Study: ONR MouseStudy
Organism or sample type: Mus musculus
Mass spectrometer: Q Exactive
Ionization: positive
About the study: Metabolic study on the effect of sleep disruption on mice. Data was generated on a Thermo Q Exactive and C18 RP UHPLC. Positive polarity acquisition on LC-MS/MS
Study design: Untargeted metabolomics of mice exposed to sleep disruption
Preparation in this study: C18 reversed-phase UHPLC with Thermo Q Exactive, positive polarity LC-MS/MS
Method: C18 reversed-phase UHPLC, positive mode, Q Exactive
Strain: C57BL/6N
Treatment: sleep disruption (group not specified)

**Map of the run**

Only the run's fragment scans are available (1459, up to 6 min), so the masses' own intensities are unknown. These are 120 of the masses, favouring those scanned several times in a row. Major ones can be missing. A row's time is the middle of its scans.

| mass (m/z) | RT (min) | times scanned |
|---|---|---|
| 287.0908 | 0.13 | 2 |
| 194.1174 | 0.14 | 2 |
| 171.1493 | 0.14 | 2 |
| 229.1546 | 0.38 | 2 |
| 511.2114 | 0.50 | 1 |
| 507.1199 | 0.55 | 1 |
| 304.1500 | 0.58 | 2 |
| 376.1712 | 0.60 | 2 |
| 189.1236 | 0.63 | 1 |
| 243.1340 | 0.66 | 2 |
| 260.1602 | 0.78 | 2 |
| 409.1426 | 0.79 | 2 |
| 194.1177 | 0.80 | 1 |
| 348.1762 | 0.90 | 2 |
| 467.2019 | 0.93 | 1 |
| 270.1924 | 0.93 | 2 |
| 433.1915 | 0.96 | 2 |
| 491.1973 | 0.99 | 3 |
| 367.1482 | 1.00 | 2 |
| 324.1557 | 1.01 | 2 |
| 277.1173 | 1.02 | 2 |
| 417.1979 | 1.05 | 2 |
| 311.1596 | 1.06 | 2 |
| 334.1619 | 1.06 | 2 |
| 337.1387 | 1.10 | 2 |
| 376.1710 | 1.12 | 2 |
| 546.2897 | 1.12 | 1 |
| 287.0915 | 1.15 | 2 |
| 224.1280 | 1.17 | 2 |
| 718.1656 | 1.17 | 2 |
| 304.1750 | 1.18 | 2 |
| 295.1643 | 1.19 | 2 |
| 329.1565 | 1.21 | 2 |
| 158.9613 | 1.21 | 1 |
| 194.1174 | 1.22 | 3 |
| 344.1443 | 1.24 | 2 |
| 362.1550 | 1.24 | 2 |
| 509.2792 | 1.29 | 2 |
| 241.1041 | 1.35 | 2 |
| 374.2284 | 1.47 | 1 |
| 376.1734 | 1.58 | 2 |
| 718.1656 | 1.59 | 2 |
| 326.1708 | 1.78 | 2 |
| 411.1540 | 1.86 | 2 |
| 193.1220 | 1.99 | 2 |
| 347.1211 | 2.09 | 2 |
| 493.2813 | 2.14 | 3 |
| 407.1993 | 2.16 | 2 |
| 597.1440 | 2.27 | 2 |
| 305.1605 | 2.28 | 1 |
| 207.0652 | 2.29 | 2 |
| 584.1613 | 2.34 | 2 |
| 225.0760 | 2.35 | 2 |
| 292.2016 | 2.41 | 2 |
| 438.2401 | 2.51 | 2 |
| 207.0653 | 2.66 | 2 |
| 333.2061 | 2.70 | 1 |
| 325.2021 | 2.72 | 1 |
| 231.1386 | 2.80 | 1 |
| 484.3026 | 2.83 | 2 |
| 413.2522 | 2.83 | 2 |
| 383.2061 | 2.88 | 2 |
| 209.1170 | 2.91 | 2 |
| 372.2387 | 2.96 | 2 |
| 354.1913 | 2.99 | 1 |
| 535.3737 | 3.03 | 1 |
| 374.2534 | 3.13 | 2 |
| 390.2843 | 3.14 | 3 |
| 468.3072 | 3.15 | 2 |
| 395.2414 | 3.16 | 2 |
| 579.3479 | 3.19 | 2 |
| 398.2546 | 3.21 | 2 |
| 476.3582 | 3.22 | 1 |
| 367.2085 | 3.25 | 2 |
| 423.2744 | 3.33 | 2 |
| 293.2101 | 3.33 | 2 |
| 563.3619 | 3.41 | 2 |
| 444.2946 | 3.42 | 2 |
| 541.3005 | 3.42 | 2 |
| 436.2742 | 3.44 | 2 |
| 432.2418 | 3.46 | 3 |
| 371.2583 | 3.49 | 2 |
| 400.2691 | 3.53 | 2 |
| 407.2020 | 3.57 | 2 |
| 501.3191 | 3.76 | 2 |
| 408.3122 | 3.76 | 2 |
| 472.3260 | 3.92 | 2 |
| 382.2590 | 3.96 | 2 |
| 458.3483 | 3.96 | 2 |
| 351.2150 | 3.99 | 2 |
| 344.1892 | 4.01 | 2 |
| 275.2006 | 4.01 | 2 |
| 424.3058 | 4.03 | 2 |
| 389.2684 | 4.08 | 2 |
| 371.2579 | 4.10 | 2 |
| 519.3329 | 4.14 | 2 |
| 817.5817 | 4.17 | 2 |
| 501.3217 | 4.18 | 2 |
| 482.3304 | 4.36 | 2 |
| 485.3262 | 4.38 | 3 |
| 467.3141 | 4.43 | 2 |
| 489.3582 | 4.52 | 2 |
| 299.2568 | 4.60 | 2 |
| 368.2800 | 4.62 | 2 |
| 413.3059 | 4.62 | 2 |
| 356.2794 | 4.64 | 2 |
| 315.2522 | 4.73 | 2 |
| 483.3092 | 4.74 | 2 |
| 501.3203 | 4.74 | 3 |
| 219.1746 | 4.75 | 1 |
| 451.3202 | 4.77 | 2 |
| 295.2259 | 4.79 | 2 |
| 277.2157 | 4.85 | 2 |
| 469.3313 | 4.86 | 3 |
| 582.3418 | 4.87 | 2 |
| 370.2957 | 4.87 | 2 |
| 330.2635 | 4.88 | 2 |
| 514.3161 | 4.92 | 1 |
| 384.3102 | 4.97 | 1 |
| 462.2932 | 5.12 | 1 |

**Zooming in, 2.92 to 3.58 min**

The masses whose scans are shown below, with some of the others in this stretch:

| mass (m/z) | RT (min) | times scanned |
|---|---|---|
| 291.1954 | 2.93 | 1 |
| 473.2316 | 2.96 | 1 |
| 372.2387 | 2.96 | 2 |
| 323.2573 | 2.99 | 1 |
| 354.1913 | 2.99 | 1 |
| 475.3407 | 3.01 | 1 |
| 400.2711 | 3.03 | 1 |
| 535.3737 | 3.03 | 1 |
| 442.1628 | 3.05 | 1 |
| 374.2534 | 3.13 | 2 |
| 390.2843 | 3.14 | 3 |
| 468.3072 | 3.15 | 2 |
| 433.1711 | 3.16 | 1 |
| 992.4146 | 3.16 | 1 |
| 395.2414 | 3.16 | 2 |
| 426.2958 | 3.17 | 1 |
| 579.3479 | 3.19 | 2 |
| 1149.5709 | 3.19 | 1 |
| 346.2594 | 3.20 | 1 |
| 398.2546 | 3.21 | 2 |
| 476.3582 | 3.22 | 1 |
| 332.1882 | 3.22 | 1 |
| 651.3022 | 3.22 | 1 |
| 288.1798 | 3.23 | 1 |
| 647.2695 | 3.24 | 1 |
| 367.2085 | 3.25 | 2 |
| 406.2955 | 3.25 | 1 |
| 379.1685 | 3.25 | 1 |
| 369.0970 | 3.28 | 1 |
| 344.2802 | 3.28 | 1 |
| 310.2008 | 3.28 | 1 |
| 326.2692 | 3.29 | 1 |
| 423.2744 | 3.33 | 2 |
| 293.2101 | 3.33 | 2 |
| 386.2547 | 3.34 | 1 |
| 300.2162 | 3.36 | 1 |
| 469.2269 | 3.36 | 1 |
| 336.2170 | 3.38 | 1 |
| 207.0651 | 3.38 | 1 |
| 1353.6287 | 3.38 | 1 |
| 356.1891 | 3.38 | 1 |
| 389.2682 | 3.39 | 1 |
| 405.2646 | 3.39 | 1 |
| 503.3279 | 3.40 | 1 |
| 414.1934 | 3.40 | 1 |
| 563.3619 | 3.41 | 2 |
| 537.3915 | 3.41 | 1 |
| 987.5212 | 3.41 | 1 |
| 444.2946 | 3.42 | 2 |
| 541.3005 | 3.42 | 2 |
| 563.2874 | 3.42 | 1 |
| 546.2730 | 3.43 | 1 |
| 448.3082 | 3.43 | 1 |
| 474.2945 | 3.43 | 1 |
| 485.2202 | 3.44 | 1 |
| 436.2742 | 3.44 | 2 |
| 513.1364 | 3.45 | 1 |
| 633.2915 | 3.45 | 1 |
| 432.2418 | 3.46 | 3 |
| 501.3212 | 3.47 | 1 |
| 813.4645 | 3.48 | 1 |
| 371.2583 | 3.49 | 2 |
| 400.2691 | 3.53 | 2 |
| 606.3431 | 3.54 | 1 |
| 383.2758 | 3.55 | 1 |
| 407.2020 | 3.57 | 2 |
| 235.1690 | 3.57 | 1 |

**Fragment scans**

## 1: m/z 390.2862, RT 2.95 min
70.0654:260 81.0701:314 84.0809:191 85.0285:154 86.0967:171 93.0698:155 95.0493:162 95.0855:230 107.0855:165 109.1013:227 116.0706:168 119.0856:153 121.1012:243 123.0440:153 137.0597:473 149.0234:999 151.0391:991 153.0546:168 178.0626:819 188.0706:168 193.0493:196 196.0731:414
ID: Ion formula probably C20H40NO6+. A better scan would help confirm this.
Annotated peaks: 81.0701 = C6H9+ | 85.0285 = C4H5O2+ | 93.0698 = C7H9+ | 95.0493 = C6H7O+ | 95.0855 = C7H11+ | 107.0855 = C8H11+ | 109.1013 = C8H13+ | 119.0856 = C9H11+ | 123.0440 = C7H7O2+ | 137.0597 = C8H9O2+ | 149.0234 = C8H5O3+ | 151.0391 = C8H7O3+ | 153.0546 = C8H9O3+ | 178.0626 = C10H10O3+• | 196.0731 = C10H12O4+•

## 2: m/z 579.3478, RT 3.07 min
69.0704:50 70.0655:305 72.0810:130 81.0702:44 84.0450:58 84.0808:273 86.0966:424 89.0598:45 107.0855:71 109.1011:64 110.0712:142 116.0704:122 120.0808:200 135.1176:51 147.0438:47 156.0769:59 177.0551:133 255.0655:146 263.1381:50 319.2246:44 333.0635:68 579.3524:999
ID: Fragments with one fitting formula: 135.1176 C10H15+, 120.0808 C8H10N+, 116.0704 C5H10NO2+, 109.1011 C8H13+, 107.0855 C8H11+, 89.0598 C4H9O2+, 86.0966 C5H12N+, 84.0808 C5H10N+, 84.0450 C4H6NO+, 81.0702 C6H9+, 72.0810 C4H10N+, 70.0655 C4H8N+, 69.0704 C5H9+. Formula: undetermined. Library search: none.

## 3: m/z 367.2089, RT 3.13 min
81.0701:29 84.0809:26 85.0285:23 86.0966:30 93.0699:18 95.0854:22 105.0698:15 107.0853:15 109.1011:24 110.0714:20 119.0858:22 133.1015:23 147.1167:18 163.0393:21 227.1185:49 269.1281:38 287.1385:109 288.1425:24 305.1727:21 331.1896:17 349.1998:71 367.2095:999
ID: Precursor loses H2O to 349.1998, 2 H2O to 331.1896. Fragments with one fitting formula: 147.1167 C11H15+, 133.1015 C10H13+, 119.0858 C9H11+, 109.1011 C8H13+, 107.0853 C8H11+, 105.0698 C8H9+, 95.0854 C7H11+, 93.0699 C7H9+, 86.0966 C5H12N+, 85.0285 C4H5O2+, 84.0809 C5H10N+, 81.0701 C6H9+. Formula: undetermined. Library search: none.

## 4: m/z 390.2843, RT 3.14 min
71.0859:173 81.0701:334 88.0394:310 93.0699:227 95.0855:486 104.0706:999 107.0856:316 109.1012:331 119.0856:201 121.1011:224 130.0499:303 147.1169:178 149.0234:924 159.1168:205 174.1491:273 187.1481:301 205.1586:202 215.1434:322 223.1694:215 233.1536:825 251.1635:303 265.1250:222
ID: Ion formula probably C20H40NO6+. A better scan would help confirm this.
Annotated peaks: 71.0859 = C5H11+ | 81.0701 = C6H9+ | 93.0699 = C7H9+ | 95.0855 = C7H11+ | 107.0856 = C8H11+ | 109.1012 = C8H13+ | 119.0856 = C9H11+ | 147.1169 = C11H15+ | 149.0234 = C8H5O3+ | 159.1168 = C12H15+ | 174.1491 = C9H20NO2+ | 187.1481 = C14H19+ | 205.1586 = C14H21O+

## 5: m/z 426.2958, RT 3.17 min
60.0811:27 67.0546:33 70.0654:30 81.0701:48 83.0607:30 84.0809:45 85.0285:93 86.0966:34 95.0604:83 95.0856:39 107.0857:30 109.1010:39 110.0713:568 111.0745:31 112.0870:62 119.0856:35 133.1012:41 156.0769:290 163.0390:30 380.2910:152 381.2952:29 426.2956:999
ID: Formula C22H39N3O5 ([M+H]+), rings plus double bonds: 5. No structure assigned.
Annotated peaks: 60.0811 = C3H10N+ | 67.0546 = C5H7+ | 70.0654 = C4H8N+ | 81.0701 = C6H9+ | 83.0607 = C4H7N2+ | 84.0809 = C5H10N+ | 85.0285 = C4H5O2+ | 86.0966 = C5H12N+ | 95.0604 = C5H7N2+ | 95.0856 = C7H11+ | 107.0857 = C8H11+ | 109.1010 = C8H13+ | 110.0713 = C5H8N3+ | 112.0870 = C5H10N3+ | 119.0856 = C9H11+ | 133.1012 = C10H13+ | 156.0769 = C6H10N3O2+ | 163.0390 = C9H7O3+ | 380.2910 = C21H38N3O3+ | 426.2956 = precursor

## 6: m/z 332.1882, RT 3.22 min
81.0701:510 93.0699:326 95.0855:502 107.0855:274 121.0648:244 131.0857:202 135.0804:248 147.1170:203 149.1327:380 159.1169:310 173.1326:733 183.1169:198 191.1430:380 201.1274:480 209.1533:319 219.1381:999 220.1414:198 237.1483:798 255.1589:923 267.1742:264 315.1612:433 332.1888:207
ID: Composition C16H30NO4S+; not identified further.
Annotated peaks: 81.0701 = C6H9+ | 93.0699 = C7H9+ | 95.0855 = C7H11+ | 107.0855 = C8H11+ | 121.0648 = C8H9O+ | 131.0857 = C10H11+ | 135.0804 = C9H11O+ | 147.1170 = C11H15+ | 149.1327 = C11H17+ | 159.1169 = C12H15+ | 173.1326 = C13H17+ | 183.1169 = C14H15+ | 191.1430 = C13H19O+ | 201.1274 = C14H17O+ | 209.1533 = C13H21O2+ | 219.1381 = C14H19O2+ | 237.1483 = C14H21O3+ | 255.1589 = C14H23O4+ | 315.1612 = C16H27O4S+ | 332.1888 = precursor

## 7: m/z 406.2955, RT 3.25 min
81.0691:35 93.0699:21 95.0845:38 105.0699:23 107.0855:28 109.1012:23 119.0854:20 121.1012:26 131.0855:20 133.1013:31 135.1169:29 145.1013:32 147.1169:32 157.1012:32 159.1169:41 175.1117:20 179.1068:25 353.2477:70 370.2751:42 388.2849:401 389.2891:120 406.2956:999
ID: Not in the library, but it fragments like a known compound (COC(=O)CCC(C)C1CCC2C3CC(=O)C4CC(O)CCC4(C)C3CCC12C) offset by +0.9952 = +N -CH. (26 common, 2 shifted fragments) Likely C24H39NO4, observed as [M+H]+. The link is tentative.
Annotated peaks: 81.0691 = C6H9+ | 93.0699 = C7H9+ | 95.0845 = C7H11+ | 105.0699 = C8H9+ | 107.0855 = C8H11+ | 109.1012 = C8H13+ | 119.0854 = C9H11+ | 131.0855 = C10H11+ | 133.1013 = C10H13+ | 135.1169 = C10H15+ | 145.1013 = C11H13+ | 147.1169 = C11H15+ | 157.1012 = C12H13+ | 159.1169 = C12H15+ | 175.1117 = C12H15O+ | 370.2751 = C24H36NO2+ | 388.2849 = C24H38NO3+ | 406.2956 = precursor

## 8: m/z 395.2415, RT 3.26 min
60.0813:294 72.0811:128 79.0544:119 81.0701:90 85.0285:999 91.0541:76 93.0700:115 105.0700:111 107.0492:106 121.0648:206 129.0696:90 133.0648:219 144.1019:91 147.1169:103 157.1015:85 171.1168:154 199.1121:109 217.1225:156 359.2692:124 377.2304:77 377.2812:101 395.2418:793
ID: Ion formula probably C22H35O6+. A better scan would help confirm this.
Annotated peaks: 79.0544 = C6H7+ | 81.0701 = C6H9+ | 85.0285 = C4H5O2+ | 91.0541 = C7H7+ | 93.0700 = C7H9+ | 105.0700 = C8H9+ | 107.0492 = C7H7O+ | 121.0648 = C8H9O+ | 129.0696 = C10H9+ | 133.0648 = C9H9O+ | 147.1169 = C11H15+ | 157.1015 = C12H13+ | 171.1168 = C13H15+ | 199.1121 = C14H15O+ | 217.1225 = C14H17O2+ | 377.2304 = C22H33O5+ | 395.2418 = precursor

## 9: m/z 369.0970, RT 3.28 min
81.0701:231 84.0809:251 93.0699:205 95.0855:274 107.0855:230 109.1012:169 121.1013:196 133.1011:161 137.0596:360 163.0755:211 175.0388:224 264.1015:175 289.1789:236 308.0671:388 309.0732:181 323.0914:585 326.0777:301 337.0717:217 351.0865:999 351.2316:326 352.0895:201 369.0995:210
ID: Precursor loses H2O to 351.0865, CH4O to 337.0717, CH2O2 to 323.0914. Fragments with one fitting formula: 133.1011 C10H13+, 109.1012 C8H13+, 107.0855 C8H11+, 95.0855 C7H11+, 93.0699 C7H9+, 84.0809 C5H10N+, 81.0701 C6H9+. Formula candidates: C12H21N2O9S+ 0.18. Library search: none.

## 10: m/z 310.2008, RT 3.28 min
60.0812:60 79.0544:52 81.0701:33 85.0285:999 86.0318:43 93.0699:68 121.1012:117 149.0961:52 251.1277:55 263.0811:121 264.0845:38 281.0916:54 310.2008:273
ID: Fragments are those of a acylcarnitine. Mass fits CAR 10:3, C17H27NO4, as [M+H]+.
Annotated peaks: 60.0812 = C3H10N+ | 79.0544 = C6H7+ | 85.0285 = C4H5O2+ | 93.0699 = C7H9+ | 149.0961 = C10H13O+ | 251.1277 = C14H19O4+ | 310.2008 = precursor

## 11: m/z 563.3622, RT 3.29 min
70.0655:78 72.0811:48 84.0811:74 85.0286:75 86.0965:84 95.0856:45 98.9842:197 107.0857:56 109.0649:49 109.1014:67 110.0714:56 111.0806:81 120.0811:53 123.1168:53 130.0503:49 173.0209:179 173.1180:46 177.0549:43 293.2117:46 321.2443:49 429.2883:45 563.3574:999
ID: Fragments with one fitting formula: 173.1180 C9H17O3+, 130.0503 C5H8NO3+, 123.1168 C9H15+, 120.0811 C8H10N+, 109.1014 C8H13+, 107.0857 C8H11+, 95.0856 C7H11+, 86.0965 C5H12N+, 85.0286 C4H5O2+, 84.0811 C5H10N+, 72.0811 C4H10N+, 70.0655 C4H8N+. Formula: undetermined. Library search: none.

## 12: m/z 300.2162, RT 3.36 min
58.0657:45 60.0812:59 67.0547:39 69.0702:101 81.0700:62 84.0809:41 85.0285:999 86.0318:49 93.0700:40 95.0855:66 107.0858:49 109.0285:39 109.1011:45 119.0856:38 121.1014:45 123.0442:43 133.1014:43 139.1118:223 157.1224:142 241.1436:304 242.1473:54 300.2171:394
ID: acylcarnitine; CAR 9:1; C16H29NO4; [M+H]+.
Annotated peaks: 58.0657 = C3H8N+ | 60.0812 = C3H10N+ | 69.0702 = C5H9+ | 81.0700 = C6H9+ | 84.0809 = C5H10N+ | 85.0285 = C4H5O2+ | 95.0855 = C7H11+ | 107.0858 = C8H11+ | 109.1011 = C8H13+ | 123.0442 = C7H7O2+ | 133.1014 = C10H13+ | 139.1118 = C9H15O+ | 157.1224 = C9H17O2+ | 241.1436 = C13H21O4+ | 300.2171 = precursor

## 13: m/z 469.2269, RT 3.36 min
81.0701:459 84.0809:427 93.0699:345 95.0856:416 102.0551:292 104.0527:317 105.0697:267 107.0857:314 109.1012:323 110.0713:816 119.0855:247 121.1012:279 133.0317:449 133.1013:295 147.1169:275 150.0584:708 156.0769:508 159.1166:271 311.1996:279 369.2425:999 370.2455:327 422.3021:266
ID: Fragments with one fitting formula: 159.1166 C12H15+, 147.1169 C11H15+, 133.1013 C10H13+, 119.0855 C9H11+, 109.1012 C8H13+, 107.0857 C8H11+, 105.0697 C8H9+, 102.0551 C4H8NO2+, 95.0856 C7H11+, 93.0699 C7H9+, 84.0809 C5H10N+, 81.0701 C6H9+. Formula: undetermined. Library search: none.

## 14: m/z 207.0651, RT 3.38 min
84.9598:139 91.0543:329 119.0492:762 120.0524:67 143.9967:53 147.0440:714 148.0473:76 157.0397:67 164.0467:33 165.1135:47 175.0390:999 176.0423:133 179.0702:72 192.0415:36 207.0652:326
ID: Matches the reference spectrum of Sinapic acid. Formula C11H12O5, ion [M+H-H2O]+, structure COc1cc(C=CC(=O)O)cc(OC)c1O.
Annotated peaks: 91.0543 = C7H7+ benzyl/tropylium | 119.0492 = C8H7O+ | 147.0440 = C9H7O2+ coumaroyl acylium | 175.0390 = C10H7O3+ | 179.0702 = C10H11O3+ | 207.0652 = precursor

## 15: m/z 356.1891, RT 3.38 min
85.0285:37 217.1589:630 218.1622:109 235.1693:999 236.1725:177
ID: Ion formula probably C18H30NO4S+.
Annotated peaks: 217.1589 = C15H21O+ | 235.1693 = C15H23O2+

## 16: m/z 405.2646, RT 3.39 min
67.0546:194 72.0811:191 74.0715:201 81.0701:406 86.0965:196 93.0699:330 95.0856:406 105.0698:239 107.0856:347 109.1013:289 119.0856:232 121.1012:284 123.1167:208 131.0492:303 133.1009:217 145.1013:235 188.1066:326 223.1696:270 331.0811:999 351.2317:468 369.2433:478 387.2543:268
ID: Precursor loses H2O to 387.2543, 2 H2O to 369.2433, 3 H2O to 351.2317. Fragments with one fitting formula: 145.1013 C11H13+, 133.1009 C10H13+, 123.1167 C9H15+, 119.0856 C9H11+, 109.1013 C8H13+, 107.0856 C8H11+, 105.0698 C8H9+, 95.0856 C7H11+, 93.0699 C7H9+, 86.0965 C5H12N+, 81.0701 C6H9+, 74.0715 C2H8N3+, 72.0811 C4H10N+, 67.0546 C5H7+. Formula: undetermined. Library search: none.

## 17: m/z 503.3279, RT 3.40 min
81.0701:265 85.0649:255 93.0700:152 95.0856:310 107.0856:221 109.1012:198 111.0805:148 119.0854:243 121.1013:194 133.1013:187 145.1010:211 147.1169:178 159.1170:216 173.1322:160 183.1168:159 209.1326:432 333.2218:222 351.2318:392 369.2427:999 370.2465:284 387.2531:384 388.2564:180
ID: Fragments with one fitting formula: 173.1322 C13H17+, 159.1170 C12H15+, 147.1169 C11H15+, 145.1010 C11H13+, 133.1013 C10H13+, 119.0854 C9H11+, 109.1012 C8H13+, 107.0856 C8H11+, 95.0856 C7H11+, 93.0700 C7H9+, 81.0701 C6H9+. Formula: undetermined. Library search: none.

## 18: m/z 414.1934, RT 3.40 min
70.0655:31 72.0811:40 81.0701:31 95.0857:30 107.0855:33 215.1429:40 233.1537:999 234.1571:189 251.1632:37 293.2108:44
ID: Ion formula probably C20H32NO6S+. A better scan would help confirm this.
Annotated peaks: 72.0811 = C4H10N+ | 215.1429 = C15H19O+ | 233.1537 = C15H21O2+ | 293.2108 = C18H29O3+

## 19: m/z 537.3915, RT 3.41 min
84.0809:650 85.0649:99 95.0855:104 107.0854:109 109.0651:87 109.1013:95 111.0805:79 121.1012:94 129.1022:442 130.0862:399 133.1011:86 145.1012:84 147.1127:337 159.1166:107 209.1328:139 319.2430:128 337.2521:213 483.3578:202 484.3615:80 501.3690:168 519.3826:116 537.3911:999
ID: [M+H]+ of C30H52N2O6. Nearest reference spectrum Lys-CA, CC(CCC(=O)NC(CCCCN)C(=O)O)C1CCC2C3C(O)CC4CC(O)CCC4(C)C3CC(O)C12C; the fit is partial, so an isomer is as likely. Could also be Lys-bMCA (CC(CCC(=O)NC(CCCCN)C(=O)O)C1CCC2C3C(O)C(O)C4CC(O)CCC4(C)C3CCC12C).
Annotated peaks: 84.0809 = C5H10N+ | 85.0649 = C5H9O+ | 95.0855 = C7H11+ | 107.0854 = C8H11+ | 109.1013 = C8H13+ | 129.1022 = C6H13N2O+ | 130.0862 = C6H12NO2+ | 133.1011 = C10H13+ | 145.1012 = C11H13+ | 147.1127 = C6H15N2O2+ | 159.1166 = C12H15+ | 209.1328 = C16H17+ | 483.3578 = C30H47N2O3+ | 501.3690 = C30H49N2O4+ | 519.3826 = C30H51N2O5+ | 537.3911 = precursor

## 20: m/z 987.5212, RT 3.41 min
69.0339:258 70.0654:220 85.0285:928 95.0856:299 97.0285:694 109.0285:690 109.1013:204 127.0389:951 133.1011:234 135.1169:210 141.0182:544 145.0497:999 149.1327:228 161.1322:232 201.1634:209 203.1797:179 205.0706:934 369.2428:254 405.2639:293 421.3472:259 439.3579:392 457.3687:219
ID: Fragments with one fitting formula: 161.1322 C12H17+, 149.1327 C11H17+, 135.1169 C10H15+, 133.1011 C10H13+, 109.1013 C8H13+, 95.0856 C7H11+, 85.0285 C4H5O2+, 70.0654 C4H8N+, 69.0339 C4H5O+. Formula: undetermined. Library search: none.

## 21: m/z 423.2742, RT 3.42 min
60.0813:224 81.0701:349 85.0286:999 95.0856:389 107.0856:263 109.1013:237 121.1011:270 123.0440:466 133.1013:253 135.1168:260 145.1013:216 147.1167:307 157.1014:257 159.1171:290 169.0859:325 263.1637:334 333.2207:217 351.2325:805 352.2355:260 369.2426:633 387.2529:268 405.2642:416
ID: Composition C24H39O6+; not identified further. A better scan would help confirm this.
Annotated peaks: 81.0701 = C6H9+ | 85.0286 = C4H5O2+ | 95.0856 = C7H11+ | 107.0856 = C8H11+ | 109.1013 = C8H13+ | 123.0440 = C7H7O2+ | 133.1013 = C10H13+ | 135.1168 = C10H15+ | 145.1013 = C11H13+ | 147.1167 = C11H15+ | 157.1014 = C12H13+ | 159.1171 = C12H15+ | 169.0859 = C9H13O3+ | 263.1637 = C16H23O3+ | 333.2207 = C24H29O+ | 351.2325 = C24H31O2+ | 369.2426 = C24H33O3+ | 387.2529 = C24H35O4+ | 405.2642 = C24H37O5+

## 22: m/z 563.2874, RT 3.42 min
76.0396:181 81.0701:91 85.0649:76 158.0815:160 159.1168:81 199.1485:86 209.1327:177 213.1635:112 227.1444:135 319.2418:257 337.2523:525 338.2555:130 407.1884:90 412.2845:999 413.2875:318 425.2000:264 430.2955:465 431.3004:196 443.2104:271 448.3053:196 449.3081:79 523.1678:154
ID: Fragments with one fitting formula: 159.1168 C12H15+, 81.0701 C6H9+, 76.0396 C2H6NO2+. Formula: undetermined. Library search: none.

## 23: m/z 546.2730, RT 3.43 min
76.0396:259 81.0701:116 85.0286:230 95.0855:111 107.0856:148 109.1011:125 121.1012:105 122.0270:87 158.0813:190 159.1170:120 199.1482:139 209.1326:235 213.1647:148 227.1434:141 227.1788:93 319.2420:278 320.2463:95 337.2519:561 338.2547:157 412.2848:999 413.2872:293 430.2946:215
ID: [M+H]+ of C26H43NO9S; a weak lead is CC(CCC(=O)NCC(=O)O)C1CCC2C3C(O)CC4CC(OS(=O)(=O)O)CCC4(C)C3CC(O)C12C or something close to it.
Candidates for C26H43NO9S [M+H]+, with the chance of each: CC(CCC(=O)NCC(=O)O)C1CCC2C3C(O)CC4CC(OS(=O)(=O)O)CCC4(C)C3CC(O)C12C 0.20 | CC(CCC(=O)NCC(=O)O)C1CCC2C3C(OS(=O)(=O)O)CC4CC(O)CCC4(C)C3CC(O)C12C 0.06 | something else 0.74
Annotated peaks: 76.0396 = C2H6NO2+ | 81.0701 = C6H9+ | 85.0286 = C4H5O2+ | 95.0855 = C7H11+ | 107.0856 = C8H11+ | 109.1011 = C8H13+ | 122.0270 = C3H8NO2S+ | 158.0813 = C7H12NO3+ | 159.1170 = C12H15+ | 199.1482 = C15H19+ | 209.1326 = C16H17+ | 213.1647 = C16H21+ | 227.1434 = C16H19O+ | 227.1788 = C17H23+ | 319.2420 = C24H31+ | 337.2519 = C24H33O+ | 412.2848 = C23H40O6+•

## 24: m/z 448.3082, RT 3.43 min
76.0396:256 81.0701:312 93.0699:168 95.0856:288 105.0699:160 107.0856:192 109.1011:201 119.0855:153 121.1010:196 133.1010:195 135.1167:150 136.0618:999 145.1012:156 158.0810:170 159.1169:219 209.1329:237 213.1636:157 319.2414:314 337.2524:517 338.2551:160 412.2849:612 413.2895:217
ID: Ion formula probably C26H42NO5+. A better scan would help confirm this.
Annotated peaks: 76.0396 = C2H6NO2+ | 81.0701 = C6H9+ | 93.0699 = C7H9+ | 95.0856 = C7H11+ | 105.0699 = C8H9+ | 107.0856 = C8H11+ | 109.1011 = C8H13+ | 119.0855 = C9H11+ | 133.1010 = C10H13+ | 135.1167 = C10H15+ | 145.1012 = C11H13+ | 158.0810 = C7H12NO3+ | 159.1169 = C12H15+ | 209.1329 = C16H17+ | 213.1636 = C16H21+ | 319.2414 = C24H31+ | 337.2524 = C24H33O+ | 412.2849 = C26H38NO3+

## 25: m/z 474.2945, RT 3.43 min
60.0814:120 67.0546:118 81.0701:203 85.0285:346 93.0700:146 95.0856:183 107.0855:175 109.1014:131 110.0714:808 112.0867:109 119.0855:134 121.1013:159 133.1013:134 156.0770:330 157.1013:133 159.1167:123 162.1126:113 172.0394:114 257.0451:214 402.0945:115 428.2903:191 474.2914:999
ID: Precursor loses CH2O2 to 428.2903. Fragments with one fitting formula: 159.1167 C12H15+, 157.1013 C12H13+, 133.1013 C10H13+, 119.0855 C9H11+, 109.1014 C8H13+, 107.0855 C8H11+, 95.0856 C7H11+, 93.0700 C7H9+, 85.0285 C4H5O2+, 81.0701 C6H9+, 67.0546 C5H7+, 60.0814 C3H10N+. Formula candidates: C26H40N3O5+ 0.22. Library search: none.

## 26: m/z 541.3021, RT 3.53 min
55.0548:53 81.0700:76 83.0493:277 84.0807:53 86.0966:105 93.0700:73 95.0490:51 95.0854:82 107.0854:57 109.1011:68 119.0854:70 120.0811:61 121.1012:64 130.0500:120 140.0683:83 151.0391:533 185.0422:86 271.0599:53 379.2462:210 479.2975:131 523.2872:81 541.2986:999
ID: Fragments with one fitting formula: 130.0500 C5H8NO3+, 120.0811 C8H10N+, 119.0854 C9H11+, 109.1011 C8H13+, 107.0854 C8H11+, 95.0854 C7H11+, 93.0700 C7H9+, 86.0966 C5H12N+, 84.0807 C5H10N+, 81.0700 C6H9+, 55.0548 C4H7+. Formula: undetermined. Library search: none.

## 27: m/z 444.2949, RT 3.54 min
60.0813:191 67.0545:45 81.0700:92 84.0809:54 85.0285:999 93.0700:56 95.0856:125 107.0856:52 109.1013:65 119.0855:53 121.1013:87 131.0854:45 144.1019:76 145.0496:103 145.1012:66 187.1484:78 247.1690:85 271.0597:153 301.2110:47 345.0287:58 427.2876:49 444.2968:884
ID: Likely formula C23H41NO7 ([M+H]+, ion C23H42NO7+).
Annotated peaks: 60.0813 = C3H10N+ | 67.0545 = C5H7+ | 81.0700 = C6H9+ | 84.0809 = C5H10N+ | 85.0285 = C4H5O2+ | 93.0700 = C7H9+ | 95.0856 = C7H11+ | 107.0856 = C8H11+ | 109.1013 = C8H13+ | 119.0855 = C9H11+ | 131.0854 = C10H11+ | 144.1019 = C7H14NO2+ | 145.0496 = C6H9O4+ | 145.1012 = C11H13+ | 187.1484 = C14H19+ | 444.2968 = precursor

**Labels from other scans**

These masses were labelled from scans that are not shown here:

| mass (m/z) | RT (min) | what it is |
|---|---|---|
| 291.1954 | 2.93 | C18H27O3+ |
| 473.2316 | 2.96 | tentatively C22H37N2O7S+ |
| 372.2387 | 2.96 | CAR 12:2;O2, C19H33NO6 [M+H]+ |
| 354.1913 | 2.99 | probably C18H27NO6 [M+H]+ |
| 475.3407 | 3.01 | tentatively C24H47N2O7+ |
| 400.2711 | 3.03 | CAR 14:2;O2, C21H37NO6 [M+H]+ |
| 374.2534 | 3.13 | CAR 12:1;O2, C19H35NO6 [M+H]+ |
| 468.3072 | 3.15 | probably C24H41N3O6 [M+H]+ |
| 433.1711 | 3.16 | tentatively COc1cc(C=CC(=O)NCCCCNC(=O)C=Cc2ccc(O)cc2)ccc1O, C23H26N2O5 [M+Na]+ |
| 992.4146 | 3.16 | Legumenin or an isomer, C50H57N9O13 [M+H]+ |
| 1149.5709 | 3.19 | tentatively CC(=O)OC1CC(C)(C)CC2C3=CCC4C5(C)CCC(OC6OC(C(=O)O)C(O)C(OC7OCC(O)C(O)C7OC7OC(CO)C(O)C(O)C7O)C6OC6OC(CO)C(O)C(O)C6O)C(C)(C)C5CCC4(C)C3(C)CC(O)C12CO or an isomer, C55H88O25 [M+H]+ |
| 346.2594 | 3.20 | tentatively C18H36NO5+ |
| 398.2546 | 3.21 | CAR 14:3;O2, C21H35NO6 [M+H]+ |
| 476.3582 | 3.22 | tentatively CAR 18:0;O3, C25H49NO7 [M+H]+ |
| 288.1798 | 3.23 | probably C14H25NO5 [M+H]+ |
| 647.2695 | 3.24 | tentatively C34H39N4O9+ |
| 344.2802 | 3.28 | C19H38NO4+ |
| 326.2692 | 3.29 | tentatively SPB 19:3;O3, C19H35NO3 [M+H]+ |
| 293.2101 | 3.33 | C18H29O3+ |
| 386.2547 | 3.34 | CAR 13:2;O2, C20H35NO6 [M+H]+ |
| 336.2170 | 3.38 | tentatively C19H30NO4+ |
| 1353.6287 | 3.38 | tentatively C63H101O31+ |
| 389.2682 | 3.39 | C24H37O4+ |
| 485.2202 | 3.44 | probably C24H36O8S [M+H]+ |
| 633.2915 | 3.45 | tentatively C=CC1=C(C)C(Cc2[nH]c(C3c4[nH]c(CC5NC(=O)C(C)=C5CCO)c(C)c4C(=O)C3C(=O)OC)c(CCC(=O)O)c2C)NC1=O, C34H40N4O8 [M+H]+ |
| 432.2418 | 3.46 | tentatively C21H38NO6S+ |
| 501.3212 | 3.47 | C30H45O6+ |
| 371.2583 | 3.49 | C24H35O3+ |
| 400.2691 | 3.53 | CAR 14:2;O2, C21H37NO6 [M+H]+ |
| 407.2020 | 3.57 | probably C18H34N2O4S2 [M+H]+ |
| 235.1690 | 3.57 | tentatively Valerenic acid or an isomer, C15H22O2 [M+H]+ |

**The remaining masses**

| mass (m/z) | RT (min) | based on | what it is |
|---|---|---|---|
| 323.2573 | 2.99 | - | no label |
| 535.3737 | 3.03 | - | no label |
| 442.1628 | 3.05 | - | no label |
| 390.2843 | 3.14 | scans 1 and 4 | tentatively C20H40NO6+ |
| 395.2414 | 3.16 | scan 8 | tentatively C22H35O6+ |
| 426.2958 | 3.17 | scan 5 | probably C22H39N3O5 [M+H]+ |
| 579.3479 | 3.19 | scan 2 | no label |
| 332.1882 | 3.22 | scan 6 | C16H30NO4S+ |
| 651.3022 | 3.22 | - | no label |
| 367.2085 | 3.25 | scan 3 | no label |
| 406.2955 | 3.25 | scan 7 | probably C24H39NO4 [M+H]+ |
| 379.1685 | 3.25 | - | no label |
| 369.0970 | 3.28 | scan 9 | no label |
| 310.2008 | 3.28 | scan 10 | CAR 10:3, C17H27NO4 [M+H]+ |
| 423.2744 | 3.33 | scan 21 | probably C24H39O6+ |
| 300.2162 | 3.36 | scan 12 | CAR 9:1, C16H29NO4 [M+H]+ |
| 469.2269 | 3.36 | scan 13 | no label |
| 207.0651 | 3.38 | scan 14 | putatively Sinapic acid, C11H12O5 [M+H-H2O]+ |
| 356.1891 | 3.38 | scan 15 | tentatively C18H30NO4S+ |
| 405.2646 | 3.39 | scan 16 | no label |
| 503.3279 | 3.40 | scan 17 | no label |
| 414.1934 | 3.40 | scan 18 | tentatively C20H32NO6S+ |
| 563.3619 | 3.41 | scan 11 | no label |
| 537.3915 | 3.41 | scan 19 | tentatively Lys-CA or an isomer, C30H52N2O6 [M+H]+ |
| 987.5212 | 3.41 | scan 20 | no label |
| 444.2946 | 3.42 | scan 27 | probably C23H41NO7 [M+H]+ |
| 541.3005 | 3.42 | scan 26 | no label |
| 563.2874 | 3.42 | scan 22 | no label |
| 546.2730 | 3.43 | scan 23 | tentatively CC(CCC(=O)NCC(=O)O)C1CCC2C3C(O)CC4CC(OS(=O)(=O)O)CCC4(C)C3CC(O)C12C or an isomer, C26H43NO9S [M+H]+ |
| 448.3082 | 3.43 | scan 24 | tentatively C26H42NO5+ |
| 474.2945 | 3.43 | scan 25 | no label |
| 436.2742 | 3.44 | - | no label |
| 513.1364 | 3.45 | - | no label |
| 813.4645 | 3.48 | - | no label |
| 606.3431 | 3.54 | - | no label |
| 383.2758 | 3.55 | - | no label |